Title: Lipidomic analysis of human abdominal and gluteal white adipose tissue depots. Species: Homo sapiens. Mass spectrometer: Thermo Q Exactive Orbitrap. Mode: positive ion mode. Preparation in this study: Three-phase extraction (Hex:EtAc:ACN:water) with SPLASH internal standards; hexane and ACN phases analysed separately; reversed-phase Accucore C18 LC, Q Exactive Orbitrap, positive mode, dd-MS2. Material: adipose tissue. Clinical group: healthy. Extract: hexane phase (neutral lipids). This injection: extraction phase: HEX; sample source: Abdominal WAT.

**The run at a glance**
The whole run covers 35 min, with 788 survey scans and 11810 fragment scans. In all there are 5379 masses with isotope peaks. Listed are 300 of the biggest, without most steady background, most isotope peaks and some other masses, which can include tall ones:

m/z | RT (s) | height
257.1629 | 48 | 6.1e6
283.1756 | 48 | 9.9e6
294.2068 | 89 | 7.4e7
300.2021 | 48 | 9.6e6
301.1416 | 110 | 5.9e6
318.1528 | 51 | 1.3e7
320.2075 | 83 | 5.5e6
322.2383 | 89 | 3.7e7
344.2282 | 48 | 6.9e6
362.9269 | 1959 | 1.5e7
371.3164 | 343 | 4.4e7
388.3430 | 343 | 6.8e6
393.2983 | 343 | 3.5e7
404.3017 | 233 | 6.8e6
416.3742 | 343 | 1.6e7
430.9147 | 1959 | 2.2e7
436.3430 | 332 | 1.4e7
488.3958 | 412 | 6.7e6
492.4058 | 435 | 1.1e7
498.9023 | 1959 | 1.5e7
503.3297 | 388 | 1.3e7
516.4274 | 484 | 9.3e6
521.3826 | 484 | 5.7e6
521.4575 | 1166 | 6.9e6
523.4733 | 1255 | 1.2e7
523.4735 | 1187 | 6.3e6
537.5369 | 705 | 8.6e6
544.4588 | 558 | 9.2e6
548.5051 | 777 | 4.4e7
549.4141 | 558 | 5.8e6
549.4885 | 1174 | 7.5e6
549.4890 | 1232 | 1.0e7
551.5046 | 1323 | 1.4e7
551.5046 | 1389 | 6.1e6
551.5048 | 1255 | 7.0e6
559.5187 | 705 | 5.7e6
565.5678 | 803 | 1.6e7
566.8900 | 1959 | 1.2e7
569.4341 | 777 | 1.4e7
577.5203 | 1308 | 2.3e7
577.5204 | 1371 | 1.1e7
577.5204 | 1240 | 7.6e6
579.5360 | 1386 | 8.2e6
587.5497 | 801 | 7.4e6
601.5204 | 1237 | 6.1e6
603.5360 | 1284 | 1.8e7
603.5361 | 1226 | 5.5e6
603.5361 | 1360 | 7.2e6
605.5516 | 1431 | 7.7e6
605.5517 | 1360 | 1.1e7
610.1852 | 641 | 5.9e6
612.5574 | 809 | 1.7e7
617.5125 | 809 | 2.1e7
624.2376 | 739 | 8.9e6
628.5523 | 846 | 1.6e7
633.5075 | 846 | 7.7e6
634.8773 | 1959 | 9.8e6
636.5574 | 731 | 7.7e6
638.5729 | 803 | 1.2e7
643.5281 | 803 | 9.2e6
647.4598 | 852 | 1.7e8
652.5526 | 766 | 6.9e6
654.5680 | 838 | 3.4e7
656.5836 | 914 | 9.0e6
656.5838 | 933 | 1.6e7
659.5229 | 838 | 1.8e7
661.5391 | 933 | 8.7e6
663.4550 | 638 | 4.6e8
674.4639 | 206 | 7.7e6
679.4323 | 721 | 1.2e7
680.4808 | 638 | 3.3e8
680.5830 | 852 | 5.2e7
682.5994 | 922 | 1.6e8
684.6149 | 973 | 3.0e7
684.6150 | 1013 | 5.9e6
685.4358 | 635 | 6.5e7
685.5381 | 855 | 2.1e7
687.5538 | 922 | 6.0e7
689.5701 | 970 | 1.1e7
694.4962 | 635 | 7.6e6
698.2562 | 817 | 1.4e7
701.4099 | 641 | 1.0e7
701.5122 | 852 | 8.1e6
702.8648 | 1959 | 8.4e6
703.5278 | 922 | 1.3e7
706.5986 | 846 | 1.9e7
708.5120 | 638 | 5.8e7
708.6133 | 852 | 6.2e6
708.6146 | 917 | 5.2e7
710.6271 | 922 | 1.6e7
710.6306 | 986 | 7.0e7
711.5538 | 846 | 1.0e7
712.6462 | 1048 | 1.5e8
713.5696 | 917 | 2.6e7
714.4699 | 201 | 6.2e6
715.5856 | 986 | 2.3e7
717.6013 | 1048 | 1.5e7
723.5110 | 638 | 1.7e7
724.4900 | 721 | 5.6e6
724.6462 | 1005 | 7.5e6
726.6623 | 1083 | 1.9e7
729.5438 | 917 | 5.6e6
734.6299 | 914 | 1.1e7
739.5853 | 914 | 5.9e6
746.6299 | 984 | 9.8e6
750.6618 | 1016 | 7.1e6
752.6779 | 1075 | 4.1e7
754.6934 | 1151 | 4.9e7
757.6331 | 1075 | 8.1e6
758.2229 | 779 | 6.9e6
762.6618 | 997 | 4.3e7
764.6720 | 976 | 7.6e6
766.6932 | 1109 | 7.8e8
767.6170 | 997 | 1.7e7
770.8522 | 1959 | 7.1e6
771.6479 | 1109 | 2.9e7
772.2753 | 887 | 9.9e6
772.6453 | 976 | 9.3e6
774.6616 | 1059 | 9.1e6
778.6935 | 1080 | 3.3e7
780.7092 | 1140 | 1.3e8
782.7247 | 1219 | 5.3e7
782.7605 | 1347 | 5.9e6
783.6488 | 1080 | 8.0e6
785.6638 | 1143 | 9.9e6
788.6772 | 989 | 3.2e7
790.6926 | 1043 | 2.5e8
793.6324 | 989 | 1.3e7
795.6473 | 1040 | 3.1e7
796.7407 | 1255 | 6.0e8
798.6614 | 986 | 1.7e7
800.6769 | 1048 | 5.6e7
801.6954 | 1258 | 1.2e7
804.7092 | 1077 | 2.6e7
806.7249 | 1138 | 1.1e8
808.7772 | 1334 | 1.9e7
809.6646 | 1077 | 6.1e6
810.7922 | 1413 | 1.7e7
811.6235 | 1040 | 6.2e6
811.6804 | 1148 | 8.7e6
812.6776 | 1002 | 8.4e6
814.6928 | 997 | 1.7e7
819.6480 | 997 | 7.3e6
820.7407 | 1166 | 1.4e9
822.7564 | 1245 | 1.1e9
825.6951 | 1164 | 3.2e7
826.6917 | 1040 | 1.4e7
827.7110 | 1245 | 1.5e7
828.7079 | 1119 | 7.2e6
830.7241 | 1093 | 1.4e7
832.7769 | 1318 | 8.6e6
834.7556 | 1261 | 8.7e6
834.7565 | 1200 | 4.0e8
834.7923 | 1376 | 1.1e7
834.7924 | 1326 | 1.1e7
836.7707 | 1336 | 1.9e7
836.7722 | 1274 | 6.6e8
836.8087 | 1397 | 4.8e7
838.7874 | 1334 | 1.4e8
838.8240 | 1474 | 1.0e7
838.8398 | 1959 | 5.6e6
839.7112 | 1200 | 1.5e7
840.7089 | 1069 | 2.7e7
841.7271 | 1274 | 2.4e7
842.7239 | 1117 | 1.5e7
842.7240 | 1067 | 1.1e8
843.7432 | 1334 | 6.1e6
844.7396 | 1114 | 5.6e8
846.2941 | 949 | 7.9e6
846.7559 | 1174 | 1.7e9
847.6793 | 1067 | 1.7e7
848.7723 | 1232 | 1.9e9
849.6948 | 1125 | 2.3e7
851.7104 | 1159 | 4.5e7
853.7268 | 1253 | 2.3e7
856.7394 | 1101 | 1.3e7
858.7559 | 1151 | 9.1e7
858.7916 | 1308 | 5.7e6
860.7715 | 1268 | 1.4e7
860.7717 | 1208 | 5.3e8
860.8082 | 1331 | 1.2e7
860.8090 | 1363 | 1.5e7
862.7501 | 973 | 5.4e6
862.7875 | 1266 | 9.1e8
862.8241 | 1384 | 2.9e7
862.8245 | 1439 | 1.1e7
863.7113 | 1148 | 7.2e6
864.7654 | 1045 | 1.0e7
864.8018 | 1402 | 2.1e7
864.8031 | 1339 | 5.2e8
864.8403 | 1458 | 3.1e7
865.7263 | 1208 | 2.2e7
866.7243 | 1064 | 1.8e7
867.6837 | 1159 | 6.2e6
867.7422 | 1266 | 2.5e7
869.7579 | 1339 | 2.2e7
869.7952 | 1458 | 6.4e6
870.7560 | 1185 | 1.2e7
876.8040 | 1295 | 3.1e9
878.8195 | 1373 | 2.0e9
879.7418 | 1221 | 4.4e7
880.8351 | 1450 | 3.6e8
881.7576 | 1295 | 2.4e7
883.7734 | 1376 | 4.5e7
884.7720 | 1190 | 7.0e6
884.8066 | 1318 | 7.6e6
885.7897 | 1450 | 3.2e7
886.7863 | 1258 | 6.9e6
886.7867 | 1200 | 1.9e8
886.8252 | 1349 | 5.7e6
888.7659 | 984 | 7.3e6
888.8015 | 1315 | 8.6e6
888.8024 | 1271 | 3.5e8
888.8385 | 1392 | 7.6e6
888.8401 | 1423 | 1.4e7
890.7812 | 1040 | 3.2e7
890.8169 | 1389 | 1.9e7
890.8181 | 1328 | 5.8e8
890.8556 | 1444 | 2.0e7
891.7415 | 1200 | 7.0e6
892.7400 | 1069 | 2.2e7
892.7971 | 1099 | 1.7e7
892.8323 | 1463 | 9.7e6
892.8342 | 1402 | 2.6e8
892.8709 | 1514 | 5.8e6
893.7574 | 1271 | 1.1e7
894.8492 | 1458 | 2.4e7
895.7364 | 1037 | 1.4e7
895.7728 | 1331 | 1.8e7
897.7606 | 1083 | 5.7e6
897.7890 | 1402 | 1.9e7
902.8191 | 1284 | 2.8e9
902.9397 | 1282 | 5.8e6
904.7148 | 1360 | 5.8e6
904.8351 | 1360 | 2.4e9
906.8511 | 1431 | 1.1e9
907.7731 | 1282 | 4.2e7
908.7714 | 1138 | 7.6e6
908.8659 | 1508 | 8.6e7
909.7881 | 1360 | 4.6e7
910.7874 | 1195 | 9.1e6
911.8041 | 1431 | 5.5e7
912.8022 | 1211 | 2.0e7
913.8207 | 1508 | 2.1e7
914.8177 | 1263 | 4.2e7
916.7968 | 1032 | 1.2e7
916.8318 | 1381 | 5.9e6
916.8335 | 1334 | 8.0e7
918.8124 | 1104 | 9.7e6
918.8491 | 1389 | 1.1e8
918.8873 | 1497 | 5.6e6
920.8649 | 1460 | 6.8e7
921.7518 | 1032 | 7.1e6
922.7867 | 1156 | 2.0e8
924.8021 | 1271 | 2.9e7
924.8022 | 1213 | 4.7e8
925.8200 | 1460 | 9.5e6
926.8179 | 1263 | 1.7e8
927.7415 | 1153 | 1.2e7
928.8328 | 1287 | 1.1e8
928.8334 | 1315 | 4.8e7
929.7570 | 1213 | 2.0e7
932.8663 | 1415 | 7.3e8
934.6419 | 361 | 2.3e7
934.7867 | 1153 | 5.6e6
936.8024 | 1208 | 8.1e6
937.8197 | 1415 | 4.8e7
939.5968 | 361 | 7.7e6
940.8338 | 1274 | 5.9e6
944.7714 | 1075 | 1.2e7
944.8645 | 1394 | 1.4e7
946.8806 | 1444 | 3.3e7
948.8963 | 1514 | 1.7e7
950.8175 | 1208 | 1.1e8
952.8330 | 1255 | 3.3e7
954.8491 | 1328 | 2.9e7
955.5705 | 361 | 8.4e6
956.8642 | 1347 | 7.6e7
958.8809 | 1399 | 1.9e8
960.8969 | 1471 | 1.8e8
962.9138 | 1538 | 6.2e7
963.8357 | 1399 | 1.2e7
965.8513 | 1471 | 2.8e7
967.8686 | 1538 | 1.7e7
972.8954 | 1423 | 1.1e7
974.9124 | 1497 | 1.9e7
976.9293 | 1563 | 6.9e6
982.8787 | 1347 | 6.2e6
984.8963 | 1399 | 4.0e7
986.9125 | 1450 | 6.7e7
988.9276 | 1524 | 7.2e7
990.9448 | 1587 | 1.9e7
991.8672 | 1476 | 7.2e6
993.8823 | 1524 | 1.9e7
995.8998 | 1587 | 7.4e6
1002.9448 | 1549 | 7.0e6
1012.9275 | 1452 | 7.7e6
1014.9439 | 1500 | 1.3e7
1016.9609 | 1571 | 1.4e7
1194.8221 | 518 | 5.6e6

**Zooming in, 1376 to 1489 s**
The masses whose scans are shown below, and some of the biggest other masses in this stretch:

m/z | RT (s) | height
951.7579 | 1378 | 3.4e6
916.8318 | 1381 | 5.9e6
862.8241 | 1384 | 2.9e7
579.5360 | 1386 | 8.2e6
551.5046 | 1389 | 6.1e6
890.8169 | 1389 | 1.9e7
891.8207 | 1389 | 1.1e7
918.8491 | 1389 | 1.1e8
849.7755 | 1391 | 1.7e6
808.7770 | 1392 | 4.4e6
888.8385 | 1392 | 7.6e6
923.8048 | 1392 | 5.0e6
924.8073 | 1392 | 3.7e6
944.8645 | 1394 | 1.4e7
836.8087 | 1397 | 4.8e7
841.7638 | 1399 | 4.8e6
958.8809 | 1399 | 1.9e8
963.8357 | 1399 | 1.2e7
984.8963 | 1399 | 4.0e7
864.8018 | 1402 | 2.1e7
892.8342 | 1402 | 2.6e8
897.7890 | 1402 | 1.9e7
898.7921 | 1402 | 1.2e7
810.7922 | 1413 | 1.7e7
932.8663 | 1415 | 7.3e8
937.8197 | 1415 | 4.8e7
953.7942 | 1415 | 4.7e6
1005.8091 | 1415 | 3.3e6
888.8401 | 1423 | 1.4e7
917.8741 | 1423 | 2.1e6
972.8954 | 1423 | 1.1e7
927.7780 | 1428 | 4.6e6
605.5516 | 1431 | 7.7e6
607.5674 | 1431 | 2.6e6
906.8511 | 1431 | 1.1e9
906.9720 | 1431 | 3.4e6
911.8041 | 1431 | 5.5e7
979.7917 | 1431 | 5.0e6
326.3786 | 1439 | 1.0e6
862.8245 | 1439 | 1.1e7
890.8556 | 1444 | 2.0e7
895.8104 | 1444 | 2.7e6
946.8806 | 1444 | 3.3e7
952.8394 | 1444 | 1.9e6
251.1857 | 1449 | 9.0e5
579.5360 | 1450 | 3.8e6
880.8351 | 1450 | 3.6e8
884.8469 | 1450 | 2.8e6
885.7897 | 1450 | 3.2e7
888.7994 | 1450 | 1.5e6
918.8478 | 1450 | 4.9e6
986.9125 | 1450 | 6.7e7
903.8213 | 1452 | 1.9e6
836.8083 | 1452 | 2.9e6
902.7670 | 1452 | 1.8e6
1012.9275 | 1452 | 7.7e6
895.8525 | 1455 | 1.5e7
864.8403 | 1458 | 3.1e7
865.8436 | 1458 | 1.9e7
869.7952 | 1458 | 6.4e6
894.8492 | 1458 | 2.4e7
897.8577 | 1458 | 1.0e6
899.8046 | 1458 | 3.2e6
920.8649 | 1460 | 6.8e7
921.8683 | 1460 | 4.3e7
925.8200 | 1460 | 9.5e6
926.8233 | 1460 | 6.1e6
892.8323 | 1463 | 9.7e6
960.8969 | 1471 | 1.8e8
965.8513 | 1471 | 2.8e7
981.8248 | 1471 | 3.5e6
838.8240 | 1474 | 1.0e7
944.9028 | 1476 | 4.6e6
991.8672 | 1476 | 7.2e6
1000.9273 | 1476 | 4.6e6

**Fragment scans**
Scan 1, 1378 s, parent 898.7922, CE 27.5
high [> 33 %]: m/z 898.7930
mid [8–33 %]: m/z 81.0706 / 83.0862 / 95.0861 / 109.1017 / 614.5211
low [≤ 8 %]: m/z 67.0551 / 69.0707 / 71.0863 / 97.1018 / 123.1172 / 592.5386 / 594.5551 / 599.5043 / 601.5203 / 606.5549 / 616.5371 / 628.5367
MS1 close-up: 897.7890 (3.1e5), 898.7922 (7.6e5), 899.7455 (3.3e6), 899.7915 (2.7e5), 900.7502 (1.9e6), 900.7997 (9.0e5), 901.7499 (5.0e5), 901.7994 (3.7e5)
Tentative composition C56H106NaO6+.

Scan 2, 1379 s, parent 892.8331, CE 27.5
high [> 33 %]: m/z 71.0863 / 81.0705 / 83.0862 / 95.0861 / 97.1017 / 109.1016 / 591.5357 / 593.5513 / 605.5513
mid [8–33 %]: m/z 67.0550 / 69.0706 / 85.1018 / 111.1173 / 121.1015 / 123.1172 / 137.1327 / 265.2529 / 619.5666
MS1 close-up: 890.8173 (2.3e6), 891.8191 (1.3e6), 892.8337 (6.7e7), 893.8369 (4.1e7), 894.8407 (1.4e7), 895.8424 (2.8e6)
Level 3: TG 53:1 | C56H106O6 | [M+NH4]+. Sum composition; the individual chains are not resolved.
Fragment ions:
67.0550 C5H7+
69.0706 C5H9+
71.0863 C5H11+
81.0705 C6H9+
83.0862 C6H11+
85.1018 C6H13+
95.0861 C7H11+
97.1017 C7H13+
109.1016 C8H13+
111.1173 C8H15+
137.1327 C10H17+
591.5357 C38H71O4+
593.5513 C38H73O4+
605.5513 C39H73O4+

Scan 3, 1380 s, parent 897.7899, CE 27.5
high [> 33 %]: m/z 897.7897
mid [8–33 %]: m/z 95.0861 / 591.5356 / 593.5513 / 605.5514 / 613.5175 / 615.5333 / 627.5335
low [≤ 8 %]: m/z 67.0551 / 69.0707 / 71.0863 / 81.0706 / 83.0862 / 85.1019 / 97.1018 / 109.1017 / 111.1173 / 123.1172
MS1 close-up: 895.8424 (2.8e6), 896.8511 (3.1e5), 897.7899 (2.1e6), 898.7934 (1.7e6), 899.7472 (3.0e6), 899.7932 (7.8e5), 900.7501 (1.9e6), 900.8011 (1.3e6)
Comes out with scan 2, and the two masses fit one molecule, C56H106O6, as [M+NH4]+ there and [M+Na]+ here. The ion is then C56H106NaO6+.
Fragment ions:
67.0551 C5H7+
69.0707 C5H9+
71.0863 C5H11+
81.0706 C6H9+
83.0862 C6H11+
85.1019 C6H13+
95.0861 C7H11+
97.1018 C7H13+
109.1017 C8H13+
111.1173 C8H15+
615.5333 C38H72NaO4+
627.5335 C39H72NaO4+
897.7897 precursor

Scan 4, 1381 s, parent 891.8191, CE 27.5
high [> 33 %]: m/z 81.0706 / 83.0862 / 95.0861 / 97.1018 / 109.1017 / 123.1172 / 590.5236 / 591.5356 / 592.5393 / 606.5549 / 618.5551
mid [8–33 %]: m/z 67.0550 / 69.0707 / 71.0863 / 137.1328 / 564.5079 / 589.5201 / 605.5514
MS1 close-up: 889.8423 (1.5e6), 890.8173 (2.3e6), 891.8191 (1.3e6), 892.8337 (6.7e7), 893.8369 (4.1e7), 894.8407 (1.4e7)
Tentative composition C56H108NO6+.

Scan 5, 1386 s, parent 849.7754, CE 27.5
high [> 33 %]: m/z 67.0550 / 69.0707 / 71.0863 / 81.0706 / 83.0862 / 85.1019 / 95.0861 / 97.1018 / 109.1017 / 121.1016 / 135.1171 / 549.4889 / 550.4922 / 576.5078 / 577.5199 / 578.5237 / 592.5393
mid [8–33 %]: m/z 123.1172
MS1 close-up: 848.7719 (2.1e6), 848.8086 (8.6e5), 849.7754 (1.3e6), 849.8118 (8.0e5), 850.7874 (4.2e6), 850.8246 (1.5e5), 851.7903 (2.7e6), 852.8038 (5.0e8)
Tentative composition C53H102NO6+.

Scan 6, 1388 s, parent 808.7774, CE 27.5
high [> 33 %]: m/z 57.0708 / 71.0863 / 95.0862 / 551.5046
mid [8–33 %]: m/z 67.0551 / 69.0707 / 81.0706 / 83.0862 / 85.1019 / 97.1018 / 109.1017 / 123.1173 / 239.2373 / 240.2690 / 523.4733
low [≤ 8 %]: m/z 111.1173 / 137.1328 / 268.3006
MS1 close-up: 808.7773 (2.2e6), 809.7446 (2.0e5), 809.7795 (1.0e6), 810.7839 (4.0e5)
Tentative composition C51H102NO5+.
Fragment ions:
57.0708 C4H9+
67.0551 C5H7+
69.0707 C5H9+
71.0863 C5H11+
81.0706 C6H9+
83.0862 C6H11+
85.1019 C6H13+
95.0862 C7H11+
97.1018 C7H13+
109.1017 C8H13+
111.1173 C8H15+
137.1328 C10H17+
239.2373 C16H31O+
240.2690 C16H34N+
268.3006 C18H38N+
523.4733 C33H63O4+
551.5046 C35H67O4+

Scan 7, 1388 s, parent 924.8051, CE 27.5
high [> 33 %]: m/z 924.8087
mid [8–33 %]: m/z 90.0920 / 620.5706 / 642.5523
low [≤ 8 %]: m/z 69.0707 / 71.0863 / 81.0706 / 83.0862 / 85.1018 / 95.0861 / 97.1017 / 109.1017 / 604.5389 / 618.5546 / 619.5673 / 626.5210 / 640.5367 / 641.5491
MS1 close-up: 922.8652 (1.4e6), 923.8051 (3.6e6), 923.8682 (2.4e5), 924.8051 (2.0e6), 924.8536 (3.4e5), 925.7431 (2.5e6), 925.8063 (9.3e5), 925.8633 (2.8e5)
Low-mass fragments fit 109.1017 C8H13+, 97.1017 C7H13+, 95.0861 C7H11+, 90.0920 C4H12NO+, 85.1018 C6H13+, 83.0862 C6H11+, 81.0706 C6H9+, 71.0863 C5H11+, 69.0707 C5H9+.

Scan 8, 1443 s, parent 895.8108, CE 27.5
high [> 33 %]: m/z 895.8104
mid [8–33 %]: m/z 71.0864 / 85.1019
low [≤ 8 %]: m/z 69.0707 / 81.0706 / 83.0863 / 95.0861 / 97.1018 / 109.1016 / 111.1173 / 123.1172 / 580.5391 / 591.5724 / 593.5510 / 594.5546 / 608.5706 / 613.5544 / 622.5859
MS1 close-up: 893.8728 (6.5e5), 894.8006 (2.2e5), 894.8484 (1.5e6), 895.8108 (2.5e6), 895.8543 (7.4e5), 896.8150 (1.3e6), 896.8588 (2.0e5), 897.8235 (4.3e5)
Tentative composition C57H108NaO5+.
Fragment ions:
69.0707 C5H9+
71.0864 C5H11+
81.0706 C6H9+
83.0863 C6H11+
85.1019 C6H13+
95.0861 C7H11+
97.1018 C7H13+
109.1016 C8H13+
111.1173 C8H15+
593.5510 C36H74NaO4+
613.5544 C39H74NaO3+
895.8104 precursor

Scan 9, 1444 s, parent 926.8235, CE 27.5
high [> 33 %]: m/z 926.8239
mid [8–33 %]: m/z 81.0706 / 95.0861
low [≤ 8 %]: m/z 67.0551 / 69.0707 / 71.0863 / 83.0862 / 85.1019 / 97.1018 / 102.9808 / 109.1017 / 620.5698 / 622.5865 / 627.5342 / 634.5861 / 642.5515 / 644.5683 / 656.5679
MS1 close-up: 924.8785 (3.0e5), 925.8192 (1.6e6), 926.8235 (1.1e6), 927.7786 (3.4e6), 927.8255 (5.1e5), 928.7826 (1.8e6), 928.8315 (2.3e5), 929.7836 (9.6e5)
Low-mass fragments fit 109.1017 C8H13+, 97.1018 C7H13+, 95.0861 C7H11+, 85.1019 C6H13+, 83.0862 C6H11+, 81.0706 C6H9+, 71.0863 C5H11+, 69.0707 C5H9+, 67.0551 C5H7+.

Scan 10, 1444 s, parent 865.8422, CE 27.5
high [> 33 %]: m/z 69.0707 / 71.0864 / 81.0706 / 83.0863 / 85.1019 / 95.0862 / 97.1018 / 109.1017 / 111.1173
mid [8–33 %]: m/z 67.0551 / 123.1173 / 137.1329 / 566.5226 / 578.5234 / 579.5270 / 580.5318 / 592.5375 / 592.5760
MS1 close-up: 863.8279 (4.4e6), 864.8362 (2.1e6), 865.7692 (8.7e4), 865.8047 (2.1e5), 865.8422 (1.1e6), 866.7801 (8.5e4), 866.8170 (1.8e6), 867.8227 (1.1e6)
Tentative composition C55H110NO5+.

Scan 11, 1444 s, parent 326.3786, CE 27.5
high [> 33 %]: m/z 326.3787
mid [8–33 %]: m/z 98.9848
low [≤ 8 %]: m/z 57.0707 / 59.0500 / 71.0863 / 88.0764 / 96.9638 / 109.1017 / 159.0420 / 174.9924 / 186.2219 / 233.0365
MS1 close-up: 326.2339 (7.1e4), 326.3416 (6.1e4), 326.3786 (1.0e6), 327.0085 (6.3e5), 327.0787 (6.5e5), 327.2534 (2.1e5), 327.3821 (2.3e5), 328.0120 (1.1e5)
Tentative composition C22H48N+.

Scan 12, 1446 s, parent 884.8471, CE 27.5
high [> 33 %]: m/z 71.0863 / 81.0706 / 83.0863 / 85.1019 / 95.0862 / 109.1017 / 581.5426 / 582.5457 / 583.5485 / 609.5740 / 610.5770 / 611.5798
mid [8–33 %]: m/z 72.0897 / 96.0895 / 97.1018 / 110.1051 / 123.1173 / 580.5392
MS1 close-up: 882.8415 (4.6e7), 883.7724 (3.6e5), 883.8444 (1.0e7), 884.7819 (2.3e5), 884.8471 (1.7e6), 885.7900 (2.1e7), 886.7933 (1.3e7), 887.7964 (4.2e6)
Low-mass fragments fit 109.1017 C8H13+, 97.1018 C7H13+, 95.0862 C7H11+, 85.1019 C6H13+, 83.0863 C6H11+, 81.0706 C6H9+, 71.0863 C5H11+.

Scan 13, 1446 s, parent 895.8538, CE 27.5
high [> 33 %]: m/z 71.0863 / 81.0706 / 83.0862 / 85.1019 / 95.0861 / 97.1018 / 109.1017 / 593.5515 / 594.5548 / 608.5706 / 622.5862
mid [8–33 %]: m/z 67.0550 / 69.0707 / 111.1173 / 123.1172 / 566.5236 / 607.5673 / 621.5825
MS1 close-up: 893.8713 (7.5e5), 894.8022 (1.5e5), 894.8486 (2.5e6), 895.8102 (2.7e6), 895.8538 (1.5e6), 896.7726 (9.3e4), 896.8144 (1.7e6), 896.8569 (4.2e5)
Ion formula C56H112NO6+; adduct and structure open. Likely class: Glycerolipids. The selected precursor is its M+1 isotope peak. The spectrum may be mixed.

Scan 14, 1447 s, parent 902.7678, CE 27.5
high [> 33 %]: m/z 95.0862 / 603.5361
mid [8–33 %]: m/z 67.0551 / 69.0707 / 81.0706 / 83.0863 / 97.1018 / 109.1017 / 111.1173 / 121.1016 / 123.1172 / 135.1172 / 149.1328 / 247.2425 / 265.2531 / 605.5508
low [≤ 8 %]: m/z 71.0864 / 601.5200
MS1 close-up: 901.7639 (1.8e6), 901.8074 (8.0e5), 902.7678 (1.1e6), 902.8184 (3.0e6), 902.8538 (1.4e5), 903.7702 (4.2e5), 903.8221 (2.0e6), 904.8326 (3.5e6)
Low-mass fragments fit 149.1328 C11H17+, 111.1173 C8H15+, 109.1017 C8H13+, 97.1018 C7H13+, 95.0862 C7H11+, 83.0863 C6H11+, 81.0706 C6H9+, 71.0864 C5H11+, 69.0707 C5H9+, 67.0551 C5H7+. The spectrum may be mixed.

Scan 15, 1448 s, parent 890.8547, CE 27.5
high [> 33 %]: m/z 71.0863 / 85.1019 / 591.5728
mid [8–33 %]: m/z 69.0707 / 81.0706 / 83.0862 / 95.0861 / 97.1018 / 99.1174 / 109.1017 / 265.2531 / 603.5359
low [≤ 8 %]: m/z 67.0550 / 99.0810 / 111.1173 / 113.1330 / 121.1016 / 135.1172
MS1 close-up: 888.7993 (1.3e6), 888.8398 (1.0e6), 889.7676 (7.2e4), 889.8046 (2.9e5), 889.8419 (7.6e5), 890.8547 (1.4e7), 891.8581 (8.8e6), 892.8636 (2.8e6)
Tentative composition C57H112NO5+.
Fragment ions:
67.0550 C5H7+
69.0707 C5H9+
71.0863 C5H11+
81.0706 C6H9+
83.0862 C6H11+
85.1019 C6H13+
95.0861 C7H11+
97.1018 C7H13+
99.0810 C6H11O+
99.1174 C7H15+
109.1017 C8H13+
111.1173 C8H15+
113.1330 C8H17+
265.2531 C18H33O+
591.5728 C39H75O3+

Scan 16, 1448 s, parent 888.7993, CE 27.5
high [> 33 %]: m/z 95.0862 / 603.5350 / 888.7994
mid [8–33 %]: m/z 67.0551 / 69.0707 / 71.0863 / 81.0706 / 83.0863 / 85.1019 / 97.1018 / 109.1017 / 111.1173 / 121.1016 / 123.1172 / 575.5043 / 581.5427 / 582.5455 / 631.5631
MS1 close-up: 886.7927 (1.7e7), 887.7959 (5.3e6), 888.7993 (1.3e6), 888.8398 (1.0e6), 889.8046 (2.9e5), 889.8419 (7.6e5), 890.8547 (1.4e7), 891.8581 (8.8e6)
Formula only (level 4): ion C56H106NO6+; adduct uncertain.
Fragment ions:
67.0551 C5H7+
69.0707 C5H9+
71.0863 C5H11+
81.0706 C6H9+
83.0863 C6H11+
85.1019 C6H13+
95.0862 C7H11+
97.1018 C7H13+
109.1017 C8H13+
111.1173 C8H15+
575.5043 C37H67O4+
888.7994 precursor

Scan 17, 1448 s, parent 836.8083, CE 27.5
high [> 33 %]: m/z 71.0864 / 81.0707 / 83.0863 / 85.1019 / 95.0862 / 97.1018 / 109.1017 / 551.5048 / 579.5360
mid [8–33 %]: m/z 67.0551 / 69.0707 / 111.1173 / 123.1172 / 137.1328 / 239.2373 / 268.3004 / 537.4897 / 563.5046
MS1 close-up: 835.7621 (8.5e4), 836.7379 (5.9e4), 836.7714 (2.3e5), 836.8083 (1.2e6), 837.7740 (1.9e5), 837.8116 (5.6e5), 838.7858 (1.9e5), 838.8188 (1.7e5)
Tentative composition C53H106NO5+.
Fragment ions:
67.0551 C5H7+
69.0707 C5H9+
71.0864 C5H11+
81.0707 C6H9+
83.0863 C6H11+
85.1019 C6H13+
95.0862 C7H11+
97.1018 C7H13+
109.1017 C8H13+
111.1173 C8H15+
137.1328 C10H17+
239.2373 C16H31O+
268.3004 C18H38N+
537.4897 C34H65O4+
551.5048 C35H67O4+
579.5360 C37H71O4+

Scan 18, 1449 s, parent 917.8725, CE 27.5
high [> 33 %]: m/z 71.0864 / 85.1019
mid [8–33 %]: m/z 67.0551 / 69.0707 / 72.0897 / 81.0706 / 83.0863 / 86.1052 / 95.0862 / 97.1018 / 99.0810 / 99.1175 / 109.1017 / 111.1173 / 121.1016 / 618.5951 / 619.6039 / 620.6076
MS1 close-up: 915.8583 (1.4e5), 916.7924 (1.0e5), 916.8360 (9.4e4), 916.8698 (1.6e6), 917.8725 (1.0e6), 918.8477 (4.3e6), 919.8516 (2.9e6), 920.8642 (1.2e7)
Tentative composition C59H114NO5+.

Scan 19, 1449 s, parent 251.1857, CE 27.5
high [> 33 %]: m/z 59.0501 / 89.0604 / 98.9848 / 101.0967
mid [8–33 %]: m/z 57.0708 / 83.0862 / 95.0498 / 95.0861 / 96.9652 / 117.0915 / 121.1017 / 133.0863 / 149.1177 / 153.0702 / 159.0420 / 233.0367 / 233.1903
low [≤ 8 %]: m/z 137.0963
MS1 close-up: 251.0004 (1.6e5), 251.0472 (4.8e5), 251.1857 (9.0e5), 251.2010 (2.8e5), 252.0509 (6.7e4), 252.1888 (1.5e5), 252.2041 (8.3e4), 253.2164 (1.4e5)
C12H27O5+; most likely C12H26O5 as [M+H]+. No structure assigned. The spectrum may be mixed.
Fragment ions:
57.0708 C4H9+
59.0501 C3H7O+
83.0862 C6H11+
89.0604 C4H9O2+
95.0498 C6H7O+
95.0861 C7H11+
101.0967 C6H13O+
117.0915 C6H13O2+
133.0863 C6H13O3+
137.0963 C9H13O+
149.1177 C7H17O3+

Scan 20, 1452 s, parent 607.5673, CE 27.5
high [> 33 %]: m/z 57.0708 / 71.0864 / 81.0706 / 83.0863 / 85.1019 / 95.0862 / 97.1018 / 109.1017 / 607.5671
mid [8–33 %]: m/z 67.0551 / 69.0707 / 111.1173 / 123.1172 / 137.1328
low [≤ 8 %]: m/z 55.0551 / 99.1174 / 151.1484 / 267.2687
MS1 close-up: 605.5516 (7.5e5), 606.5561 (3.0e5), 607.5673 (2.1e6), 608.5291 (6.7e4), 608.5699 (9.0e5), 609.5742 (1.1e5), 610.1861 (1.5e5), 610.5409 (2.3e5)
Ion formula C39H75O4+; adduct and structure open. Likely class: Glycerolipids.
Fragment ions:
55.0551 C4H7+
57.0708 C4H9+
67.0551 C5H7+
69.0707 C5H9+
71.0864 C5H11+
81.0706 C6H9+
83.0863 C6H11+
85.1019 C6H13+
95.0862 C7H11+
97.1018 C7H13+
99.1174 C7H15+
109.1017 C8H13+
111.1173 C8H15+
137.1328 C10H17+
151.1484 C11H19+
267.2687 C18H35O+
607.5671 precursor

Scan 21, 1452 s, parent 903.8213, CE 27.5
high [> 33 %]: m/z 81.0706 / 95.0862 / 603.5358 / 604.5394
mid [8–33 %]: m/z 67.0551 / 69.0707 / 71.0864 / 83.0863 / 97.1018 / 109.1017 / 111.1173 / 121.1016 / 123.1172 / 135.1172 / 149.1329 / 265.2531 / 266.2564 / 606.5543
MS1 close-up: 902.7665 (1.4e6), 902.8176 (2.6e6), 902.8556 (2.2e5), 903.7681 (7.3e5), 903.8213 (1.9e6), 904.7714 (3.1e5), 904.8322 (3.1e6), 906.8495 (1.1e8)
Ion formula C57H108NO6+; adduct and structure open. Likely class: Glycerolipids. The selected precursor is its M+1 isotope peak.

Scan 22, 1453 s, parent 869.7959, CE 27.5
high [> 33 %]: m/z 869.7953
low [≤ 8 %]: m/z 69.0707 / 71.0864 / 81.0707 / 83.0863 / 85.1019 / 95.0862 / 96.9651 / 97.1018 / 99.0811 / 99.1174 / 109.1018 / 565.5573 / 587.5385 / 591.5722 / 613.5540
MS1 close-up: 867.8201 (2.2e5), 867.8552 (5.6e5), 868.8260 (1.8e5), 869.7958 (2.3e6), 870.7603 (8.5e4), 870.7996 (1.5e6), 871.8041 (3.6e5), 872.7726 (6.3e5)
Tentative composition C55H106NaO5+.
Fragment ions:
69.0707 C5H9+
71.0864 C5H11+
81.0707 C6H9+
83.0863 C6H11+
85.1019 C6H13+
95.0862 C7H11+
97.1018 C7H13+
99.0811 C6H11O+
99.1174 C7H15+
109.1018 C8H13+
565.5573 C37H73O3+
587.5385 C37H72NaO3+
613.5540 C39H74NaO3+
869.7953 precursor

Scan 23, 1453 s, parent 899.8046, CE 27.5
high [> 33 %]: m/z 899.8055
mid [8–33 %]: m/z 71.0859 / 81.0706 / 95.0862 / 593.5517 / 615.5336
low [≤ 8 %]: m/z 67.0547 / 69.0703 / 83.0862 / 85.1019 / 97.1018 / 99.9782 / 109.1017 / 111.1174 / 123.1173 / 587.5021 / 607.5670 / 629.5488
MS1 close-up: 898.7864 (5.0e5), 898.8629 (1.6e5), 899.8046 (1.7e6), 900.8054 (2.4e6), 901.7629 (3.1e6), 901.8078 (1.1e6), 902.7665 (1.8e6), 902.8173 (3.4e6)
Low-mass fragments fit 111.1174 C8H15+, 109.1017 C8H13+, 97.1018 C7H13+, 95.0862 C7H11+, 85.1019 C6H13+, 83.0862 C6H11+, 81.0706 C6H9+, 71.0859 C5H11+, 69.0703 C5H9+, 67.0547 C5H7+.

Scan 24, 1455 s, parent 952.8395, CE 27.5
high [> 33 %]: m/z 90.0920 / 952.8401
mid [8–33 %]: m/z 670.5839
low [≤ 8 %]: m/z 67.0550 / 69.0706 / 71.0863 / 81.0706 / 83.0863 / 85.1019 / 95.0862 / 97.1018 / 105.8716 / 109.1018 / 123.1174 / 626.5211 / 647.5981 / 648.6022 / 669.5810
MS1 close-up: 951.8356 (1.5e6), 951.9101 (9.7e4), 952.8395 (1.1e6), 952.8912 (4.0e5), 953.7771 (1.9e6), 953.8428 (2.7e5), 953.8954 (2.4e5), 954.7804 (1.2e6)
Tentative composition C60H112NaO6+. The selected precursor is its M+1 isotope peak.

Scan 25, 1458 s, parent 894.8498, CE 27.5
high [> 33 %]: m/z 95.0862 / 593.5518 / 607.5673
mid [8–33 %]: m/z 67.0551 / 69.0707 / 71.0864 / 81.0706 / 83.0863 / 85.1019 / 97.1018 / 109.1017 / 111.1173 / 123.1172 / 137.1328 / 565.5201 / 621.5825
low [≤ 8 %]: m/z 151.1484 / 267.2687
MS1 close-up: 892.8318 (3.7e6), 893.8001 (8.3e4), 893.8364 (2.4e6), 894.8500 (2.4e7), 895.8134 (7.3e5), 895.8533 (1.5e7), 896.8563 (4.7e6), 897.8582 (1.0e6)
Level 3: TG 53:0 | C56H108O6 | [M+NH4]+.
Fragment ions:
67.0551 C5H7+
69.0707 C5H9+
71.0864 C5H11+
81.0706 C6H9+
83.0863 C6H11+
85.1019 C6H13+
95.0862 C7H11+
97.1018 C7H13+
109.1017 C8H13+
111.1173 C8H15+
137.1328 C10H17+
151.1484 C11H19+
267.2687 C18H35O+
565.5201 C36H69O4+
593.5518 C38H73O4+
607.5673 C39H75O4+

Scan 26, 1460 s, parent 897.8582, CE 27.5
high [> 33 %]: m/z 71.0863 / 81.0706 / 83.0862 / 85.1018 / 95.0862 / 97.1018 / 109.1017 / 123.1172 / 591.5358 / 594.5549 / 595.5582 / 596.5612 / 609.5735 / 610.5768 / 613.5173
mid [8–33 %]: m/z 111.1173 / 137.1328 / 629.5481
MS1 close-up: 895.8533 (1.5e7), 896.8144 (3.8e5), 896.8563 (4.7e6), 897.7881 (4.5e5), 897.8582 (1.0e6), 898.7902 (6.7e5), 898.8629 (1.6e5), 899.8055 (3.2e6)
Ion formula C55H113N2O6+; adduct and structure open. Another ion of the same compound would help confirm this.
Fragment ions:
71.0863 C5H11+
81.0706 C6H9+
83.0862 C6H11+
85.1018 C6H13+
95.0862 C7H11+
97.1018 C7H13+
109.1017 C8H13+
111.1173 C8H15+
137.1328 C10H17+
591.5358 C33H71N2O6+
629.5481 C36H73N2O6+

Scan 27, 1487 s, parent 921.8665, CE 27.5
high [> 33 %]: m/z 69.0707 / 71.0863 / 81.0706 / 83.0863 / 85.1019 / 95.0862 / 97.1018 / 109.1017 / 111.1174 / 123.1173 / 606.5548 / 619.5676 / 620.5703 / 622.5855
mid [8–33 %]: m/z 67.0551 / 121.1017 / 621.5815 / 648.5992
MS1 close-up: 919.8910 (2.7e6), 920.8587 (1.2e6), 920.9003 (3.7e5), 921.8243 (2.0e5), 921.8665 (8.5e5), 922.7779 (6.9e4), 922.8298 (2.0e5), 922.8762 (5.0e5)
Tentative composition C58H114NO6+.

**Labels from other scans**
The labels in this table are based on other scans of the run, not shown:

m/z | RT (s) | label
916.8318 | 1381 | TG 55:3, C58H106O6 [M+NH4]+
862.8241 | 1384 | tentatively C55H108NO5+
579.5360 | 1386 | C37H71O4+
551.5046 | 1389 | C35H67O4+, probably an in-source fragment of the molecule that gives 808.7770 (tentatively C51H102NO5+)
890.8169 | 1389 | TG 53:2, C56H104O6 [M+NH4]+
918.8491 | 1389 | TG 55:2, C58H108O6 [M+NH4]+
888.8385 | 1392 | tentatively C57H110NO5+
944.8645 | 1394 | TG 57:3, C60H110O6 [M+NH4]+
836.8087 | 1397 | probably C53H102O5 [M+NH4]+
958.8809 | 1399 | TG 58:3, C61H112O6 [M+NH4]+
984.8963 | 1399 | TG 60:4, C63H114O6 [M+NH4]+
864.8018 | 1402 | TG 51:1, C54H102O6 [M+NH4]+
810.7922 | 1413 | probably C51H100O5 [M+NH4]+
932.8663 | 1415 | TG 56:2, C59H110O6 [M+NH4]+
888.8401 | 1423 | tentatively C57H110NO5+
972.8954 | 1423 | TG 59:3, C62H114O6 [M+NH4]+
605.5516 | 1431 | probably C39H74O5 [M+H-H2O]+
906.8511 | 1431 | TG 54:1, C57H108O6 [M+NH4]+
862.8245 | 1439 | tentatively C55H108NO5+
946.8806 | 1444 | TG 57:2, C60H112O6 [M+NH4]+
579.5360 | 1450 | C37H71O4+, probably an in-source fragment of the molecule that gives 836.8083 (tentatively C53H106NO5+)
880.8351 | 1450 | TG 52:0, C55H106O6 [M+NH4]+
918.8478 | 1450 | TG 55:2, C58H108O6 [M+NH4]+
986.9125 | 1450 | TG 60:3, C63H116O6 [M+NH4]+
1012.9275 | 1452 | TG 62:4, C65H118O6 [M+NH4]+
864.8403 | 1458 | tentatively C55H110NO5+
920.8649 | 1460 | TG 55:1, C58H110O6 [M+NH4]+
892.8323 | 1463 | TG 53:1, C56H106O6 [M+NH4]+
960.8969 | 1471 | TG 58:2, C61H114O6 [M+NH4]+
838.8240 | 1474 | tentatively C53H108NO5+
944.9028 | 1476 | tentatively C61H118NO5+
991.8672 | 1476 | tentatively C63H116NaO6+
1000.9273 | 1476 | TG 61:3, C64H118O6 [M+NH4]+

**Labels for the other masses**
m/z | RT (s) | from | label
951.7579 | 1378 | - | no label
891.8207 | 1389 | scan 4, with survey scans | probably an isotope peak of 890.8169
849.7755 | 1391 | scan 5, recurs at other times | perhaps an isotope peak of C53H102NO6+ (perhaps background, or a peak's tail)
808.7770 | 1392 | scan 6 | tentatively C51H102NO5+
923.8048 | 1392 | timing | probably [M+Na]+ of the molecule that gives 918.8491 (TG 55:2)
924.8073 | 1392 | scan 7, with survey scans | probably an isotope peak of 923.8048
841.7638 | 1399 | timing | probably [M+Na]+ of the molecule that gives 836.8087 (C53H102O5)
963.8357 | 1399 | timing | probably [M+Na]+ of the molecule that gives 958.8809 (TG 58:3)
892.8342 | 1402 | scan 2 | TG 53:1, C56H106O6 [M+NH4]+
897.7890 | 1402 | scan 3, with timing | probably [M+Na]+ of the molecule that gives 892.8342 (TG 53:1)
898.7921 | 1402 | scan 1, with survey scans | probably an isotope peak of 897.7890
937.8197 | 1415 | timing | probably [M+Na]+ of the molecule that gives 932.8663 (TG 56:2)
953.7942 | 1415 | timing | probably [M+K]+ of the molecule that gives 932.8663 (TG 56:2)
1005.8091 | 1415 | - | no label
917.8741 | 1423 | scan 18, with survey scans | probably an isotope peak of 916.8707
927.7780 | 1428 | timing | probably [M+K]+ of the molecule that gives 906.8511 (TG 54:1)
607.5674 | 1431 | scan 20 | C39H75O4+
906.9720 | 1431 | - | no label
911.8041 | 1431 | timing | probably [M+Na]+ of the molecule that gives 906.8511 (TG 54:1)
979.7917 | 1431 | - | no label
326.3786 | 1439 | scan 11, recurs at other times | tentatively C22H48N+ (perhaps background, or a peak's tail)
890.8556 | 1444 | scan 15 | tentatively C57H112NO5+
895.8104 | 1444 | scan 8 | tentatively C57H108NaO5+
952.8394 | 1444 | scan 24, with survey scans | probably an isotope peak of 951.8359
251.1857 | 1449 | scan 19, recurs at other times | probably C12H26O5 [M+H]+ (the spectrum may be mixed) (perhaps background, or a peak's tail)
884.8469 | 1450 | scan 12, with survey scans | probably an isotope peak of 880.8351
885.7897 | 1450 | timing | probably [M+Na]+ of the molecule that gives 880.8351 (TG 52:0)
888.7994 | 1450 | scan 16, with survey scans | probably an isotope peak of 885.7897, and not the ion that its scan alone suggests
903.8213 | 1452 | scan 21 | perhaps an isotope peak of C57H108NO6+
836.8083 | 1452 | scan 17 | tentatively C53H106NO5+
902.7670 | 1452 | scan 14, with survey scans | probably an isotope peak of 901.7632
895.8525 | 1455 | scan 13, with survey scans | probably an isotope peak of 894.8492
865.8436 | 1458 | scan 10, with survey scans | probably an isotope peak of 864.8403
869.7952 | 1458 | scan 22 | tentatively C55H106NaO5+
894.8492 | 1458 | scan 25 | TG 53:0, C56H108O6 [M+NH4]+
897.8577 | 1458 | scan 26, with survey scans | probably an isotope peak of 894.8492, and not the ion that its scan alone suggests
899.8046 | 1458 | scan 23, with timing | probably [M+Na]+ of the molecule that gives 894.8492 (TG 53:0)
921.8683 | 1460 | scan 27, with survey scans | probably an isotope peak of 920.8649
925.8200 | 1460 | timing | probably [M+Na]+ of the molecule that gives 920.8649 (TG 55:1)
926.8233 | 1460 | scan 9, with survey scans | probably an isotope peak of 925.8200
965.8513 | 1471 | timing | probably [M+Na]+ of the molecule that gives 960.8969 (TG 58:2)
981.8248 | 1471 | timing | probably [M+K]+ of the molecule that gives 960.8969 (TG 58:2)

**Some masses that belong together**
- At 1389 s, 2 masses probably come from one molecule, TG 55:2 (C58H108O6): 918.8491 [M+NH4]+ and 923.8048 [M+Na]+.
- At 1397 s, 2 masses probably come from one molecule, C53H102O5: 836.8087 [M+NH4]+ and 841.7638 [M+Na]+.
- At 1399 s, 2 masses probably come from one molecule, TG 58:3 (C61H112O6): 958.8809 [M+NH4]+ and 963.8357 [M+Na]+.
- At 1402 s, 2 masses probably come from one molecule, TG 53:1 (C56H106O6): 892.8342 [M+NH4]+ and 897.7890 [M+Na]+.
- At 1415 s, 3 masses probably come from one molecule, TG 56:2 (C59H110O6): 932.8663 [M+NH4]+, 937.8197 [M+Na]+ and 953.7942 [M+K]+.
- At 1431 s, 3 masses probably come from one molecule, TG 54:1 (C57H108O6): 906.8511 [M+NH4]+, 911.8041 [M+Na]+ and 927.7780 [M+K]+.
- At 1450 s, 2 masses probably come from one molecule, TG 52:0 (C55H106O6): 880.8351 [M+NH4]+ and 885.7897 [M+Na]+.
- At 1458 s, 2 masses probably come from one molecule, TG 53:0 (C56H108O6): 894.8492 [M+NH4]+ and 899.8046 [M+Na]+.
- At 1460 s, 2 masses probably come from one molecule, TG 55:1 (C58H110O6): 920.8649 [M+NH4]+ and 925.8200 [M+Na]+.
- At 1471 s, 3 masses probably come from one molecule, TG 58:2 (C61H114O6): 960.8969 [M+NH4]+, 965.8513 [M+Na]+ and 981.8248 [M+K]+.